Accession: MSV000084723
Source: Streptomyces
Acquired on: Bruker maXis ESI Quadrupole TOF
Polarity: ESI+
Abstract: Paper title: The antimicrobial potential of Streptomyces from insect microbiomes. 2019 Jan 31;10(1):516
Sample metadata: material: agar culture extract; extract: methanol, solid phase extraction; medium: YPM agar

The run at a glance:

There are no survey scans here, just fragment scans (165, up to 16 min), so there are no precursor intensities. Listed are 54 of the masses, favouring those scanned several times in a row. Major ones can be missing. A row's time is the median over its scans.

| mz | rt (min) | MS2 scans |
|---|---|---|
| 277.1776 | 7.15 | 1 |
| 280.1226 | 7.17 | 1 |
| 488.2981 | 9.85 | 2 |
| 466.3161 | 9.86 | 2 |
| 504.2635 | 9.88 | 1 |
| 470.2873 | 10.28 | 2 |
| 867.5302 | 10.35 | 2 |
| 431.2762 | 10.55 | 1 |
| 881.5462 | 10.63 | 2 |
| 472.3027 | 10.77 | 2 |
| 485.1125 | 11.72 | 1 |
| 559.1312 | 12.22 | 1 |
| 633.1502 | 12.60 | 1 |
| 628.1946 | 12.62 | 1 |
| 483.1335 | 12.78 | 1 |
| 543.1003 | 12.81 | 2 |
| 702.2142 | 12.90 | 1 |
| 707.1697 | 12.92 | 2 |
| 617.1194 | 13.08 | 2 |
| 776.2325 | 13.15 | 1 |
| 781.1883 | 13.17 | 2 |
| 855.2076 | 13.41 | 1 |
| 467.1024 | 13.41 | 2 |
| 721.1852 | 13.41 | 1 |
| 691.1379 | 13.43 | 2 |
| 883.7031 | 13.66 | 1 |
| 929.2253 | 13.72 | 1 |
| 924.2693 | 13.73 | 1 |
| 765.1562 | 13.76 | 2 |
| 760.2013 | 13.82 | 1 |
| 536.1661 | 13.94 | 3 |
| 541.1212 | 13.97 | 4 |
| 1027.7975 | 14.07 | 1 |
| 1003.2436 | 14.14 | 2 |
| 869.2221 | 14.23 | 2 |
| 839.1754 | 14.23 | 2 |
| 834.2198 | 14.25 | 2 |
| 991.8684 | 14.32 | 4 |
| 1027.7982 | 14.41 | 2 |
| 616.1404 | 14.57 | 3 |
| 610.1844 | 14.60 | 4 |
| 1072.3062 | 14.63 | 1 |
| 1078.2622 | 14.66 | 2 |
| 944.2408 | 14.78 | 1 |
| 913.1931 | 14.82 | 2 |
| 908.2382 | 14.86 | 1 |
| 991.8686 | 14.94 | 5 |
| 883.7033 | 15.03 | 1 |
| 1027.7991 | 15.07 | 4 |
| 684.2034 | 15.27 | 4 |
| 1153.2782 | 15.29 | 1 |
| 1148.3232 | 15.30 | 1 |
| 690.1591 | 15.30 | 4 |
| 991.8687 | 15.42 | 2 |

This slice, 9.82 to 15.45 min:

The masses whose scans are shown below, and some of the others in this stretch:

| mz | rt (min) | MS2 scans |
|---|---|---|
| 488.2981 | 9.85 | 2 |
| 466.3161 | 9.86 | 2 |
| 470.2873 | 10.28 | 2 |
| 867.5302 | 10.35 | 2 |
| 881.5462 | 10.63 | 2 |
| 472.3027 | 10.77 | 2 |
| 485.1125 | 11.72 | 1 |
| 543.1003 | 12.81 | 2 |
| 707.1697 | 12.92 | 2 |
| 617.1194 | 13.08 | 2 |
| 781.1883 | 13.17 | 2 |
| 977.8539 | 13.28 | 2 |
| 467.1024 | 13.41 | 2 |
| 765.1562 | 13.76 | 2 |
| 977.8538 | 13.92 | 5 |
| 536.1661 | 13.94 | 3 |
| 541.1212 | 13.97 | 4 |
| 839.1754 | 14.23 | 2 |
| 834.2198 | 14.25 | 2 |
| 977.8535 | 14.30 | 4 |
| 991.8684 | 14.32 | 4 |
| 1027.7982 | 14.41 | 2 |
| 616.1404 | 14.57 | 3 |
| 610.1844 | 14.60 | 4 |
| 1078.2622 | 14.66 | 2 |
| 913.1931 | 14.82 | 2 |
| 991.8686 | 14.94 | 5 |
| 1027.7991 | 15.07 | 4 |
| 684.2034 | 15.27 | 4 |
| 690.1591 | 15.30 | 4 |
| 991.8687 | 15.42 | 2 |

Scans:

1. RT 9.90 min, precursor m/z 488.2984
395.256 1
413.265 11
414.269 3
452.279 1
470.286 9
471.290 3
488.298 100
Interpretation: [M+Na]+ of C26H43NO6; probably glycocholic acid, CC(CCC(=O)NCC(=O)O)C1CCC2C3C(O)CC4CC(O)CCC4(C)C3CC(O)C12C or a near isomer. Confidence 0.81.
Peak formulas, by exact mass: 488.298 C26H43NNaO6+ precursor; 470.286 C26H41NNaO5+ (H2O lost); 413.265 C24H38NaO4+ (C2H5NO2 lost)
Possible structures for C26H43NO6 [M+Na]+ (probability): glycocholic acid, CC(CCC(=O)NCC(=O)O)C1CCC2C3C(O)CC4CC(O)CCC4(C)C3CC(O)C12C, p=0.39; CC(CCC(=O)NCC(=O)O)C1CCC2C3CC(O)C4CC(O)CCC4(C)C3CC(O)C12C, p=0.11; CC(CCC(=O)NCC(=O)O)C1CCC2C3(O)CCC4CC(O)CCC4(C)C3CC(O)C12C, p=0.05; not listed, p=0.45

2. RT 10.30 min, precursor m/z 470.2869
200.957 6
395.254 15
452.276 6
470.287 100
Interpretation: C26H41NNaO5+; most likely C26H41NO5 as [M+Na]+. No structure assigned. This scan alone may not settle the call. Confidence 0.88.
Peak formulas, by exact mass: 470.287 C26H41NNaO5+ precursor; 452.276 C26H39NNaO4+ (H2O lost); 395.254 C24H36NaO3+ (C2H5NO2 lost)
Possible structures for C26H41NO5 [M+Na]+ (probability): CC(CCC(=O)NCC(=O)O)C1CCC2C3CCC4CC(=O)CCC4(C)C3CC(O)C12C (in silico), p=0.10; 7-oxo-glycolithocholate, CC(CCC(=O)NCC(=O)O)C1CCC2C3C(=O)CC4CC(O)CCC4(C)C3CCC12C, p=0.03; not listed, p=0.87

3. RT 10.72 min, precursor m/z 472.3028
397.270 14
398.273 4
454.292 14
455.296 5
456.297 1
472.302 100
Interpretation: [M+Na]+ of C26H43NO5; best candidate, uncertain: glycodeoxycholic acid, CC(CCC(=O)NCC(=O)O)C1CCC2C3CCC4CC(O)CCC4(C)C3CC(O)C12C. Confidence 0.68.
Peak formulas, by exact mass: 472.302 C26H43NNaO5+ precursor; 454.292 C26H41NNaO4+ (H2O lost); 397.270 C24H38NaO3+ (C2H5NO2 lost)
Possible structures for C26H43NO5 [M+Na]+ (probability): glycodeoxycholic acid, CC(CCC(=O)NCC(=O)O)C1CCC2C3CCC4CC(O)CCC4(C)C3CC(O)C12C, p=0.68; Glycoursodeoxycholic acid, CC(CCC(=O)NCC(=O)O)C1CCC2C3C(O)CC4CC(O)CCC4(C)C3CCC12C, p=0.04; Glycohyodeoxycholic acid, CC(CCC(=O)NCC(=O)O)C1CCC2C3CC(O)C4CC(O)CCC4(C)C3CCC12C, p=0.04; not listed, p=0.24

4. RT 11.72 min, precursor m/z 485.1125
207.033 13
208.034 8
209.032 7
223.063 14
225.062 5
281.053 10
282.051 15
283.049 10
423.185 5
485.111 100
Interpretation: Likely siloxane background ion. Confidence 0.95.

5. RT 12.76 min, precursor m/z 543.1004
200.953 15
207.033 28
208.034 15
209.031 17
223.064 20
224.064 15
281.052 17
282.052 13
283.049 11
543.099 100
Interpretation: Likely siloxane background ion. Confidence 0.95.

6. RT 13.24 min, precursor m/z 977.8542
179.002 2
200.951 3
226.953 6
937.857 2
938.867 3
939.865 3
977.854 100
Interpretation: Likely siloxane background ion. This scan alone may not settle the call. Confidence 0.93.

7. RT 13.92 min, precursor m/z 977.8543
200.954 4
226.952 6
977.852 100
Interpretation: Likely siloxane background ion. This scan alone may not settle the call. Confidence 0.93.

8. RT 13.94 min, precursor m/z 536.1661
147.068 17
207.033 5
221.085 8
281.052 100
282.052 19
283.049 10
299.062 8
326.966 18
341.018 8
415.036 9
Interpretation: Likely siloxane background ion. Confidence 0.95.

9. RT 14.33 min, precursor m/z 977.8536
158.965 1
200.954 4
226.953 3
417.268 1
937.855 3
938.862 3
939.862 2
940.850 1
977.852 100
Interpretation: Likely siloxane background ion. This scan alone may not settle the call. Confidence 0.93.

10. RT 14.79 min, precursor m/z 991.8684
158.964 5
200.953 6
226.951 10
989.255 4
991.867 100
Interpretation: Likely siloxane background ion. This scan alone may not settle the call. Confidence 0.93.

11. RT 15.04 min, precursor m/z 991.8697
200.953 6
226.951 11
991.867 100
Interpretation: Likely siloxane background ion. This scan alone may not settle the call. Confidence 0.93.

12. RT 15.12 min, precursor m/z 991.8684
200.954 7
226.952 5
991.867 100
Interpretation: Likely siloxane background ion. This scan alone may not settle the call. Confidence 0.93.

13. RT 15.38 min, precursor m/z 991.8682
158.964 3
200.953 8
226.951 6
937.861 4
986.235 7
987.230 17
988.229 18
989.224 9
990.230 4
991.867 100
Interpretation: Likely siloxane background ion. This scan alone may not settle the call. Confidence 0.93.

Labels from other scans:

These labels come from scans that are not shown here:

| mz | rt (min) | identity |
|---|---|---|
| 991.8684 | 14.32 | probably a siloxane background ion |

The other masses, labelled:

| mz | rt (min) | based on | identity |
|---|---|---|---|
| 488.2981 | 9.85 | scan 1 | likely glycocholic acid or an isomer, C26H43NO6 [M+Na]+ |
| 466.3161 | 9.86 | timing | probably [M+H]+ of the molecule that gives 488.2981 (likely glycocholic acid or an isomer) |
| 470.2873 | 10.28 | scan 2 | probably C26H41NO5 [M+Na]+ |
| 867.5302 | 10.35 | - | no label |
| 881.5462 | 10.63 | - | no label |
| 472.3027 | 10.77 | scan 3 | tentatively glycodeoxycholic acid, C26H43NO5 [M+Na]+ |
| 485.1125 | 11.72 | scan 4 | probably a siloxane background ion |
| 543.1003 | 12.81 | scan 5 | probably a siloxane background ion |
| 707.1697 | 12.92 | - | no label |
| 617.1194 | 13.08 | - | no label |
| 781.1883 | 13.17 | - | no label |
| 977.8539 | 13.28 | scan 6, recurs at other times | probably a siloxane background ion (perhaps background, or a peak's tail) |
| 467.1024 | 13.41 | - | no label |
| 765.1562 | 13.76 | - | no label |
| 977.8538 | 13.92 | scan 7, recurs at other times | probably a siloxane background ion (perhaps background, or a peak's tail) |
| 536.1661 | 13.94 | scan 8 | probably a siloxane background ion |
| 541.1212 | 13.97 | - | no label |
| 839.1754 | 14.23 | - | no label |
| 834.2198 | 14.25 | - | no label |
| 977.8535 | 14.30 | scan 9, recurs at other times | probably a siloxane background ion (perhaps background, or a peak's tail) |
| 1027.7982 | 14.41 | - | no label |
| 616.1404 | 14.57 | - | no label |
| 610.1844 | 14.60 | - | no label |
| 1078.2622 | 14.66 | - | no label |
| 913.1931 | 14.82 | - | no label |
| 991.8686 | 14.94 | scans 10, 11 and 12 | probably a siloxane background ion |
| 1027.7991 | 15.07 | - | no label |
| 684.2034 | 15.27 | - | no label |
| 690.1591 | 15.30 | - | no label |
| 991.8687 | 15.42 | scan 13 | probably a siloxane background ion |

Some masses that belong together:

- At 9.85 min, 2 masses probably come from one molecule, likely glycocholic acid or an isomer (C26H43NO6): 488.2981 [M+Na]+ and 466.3161 [M+H]+.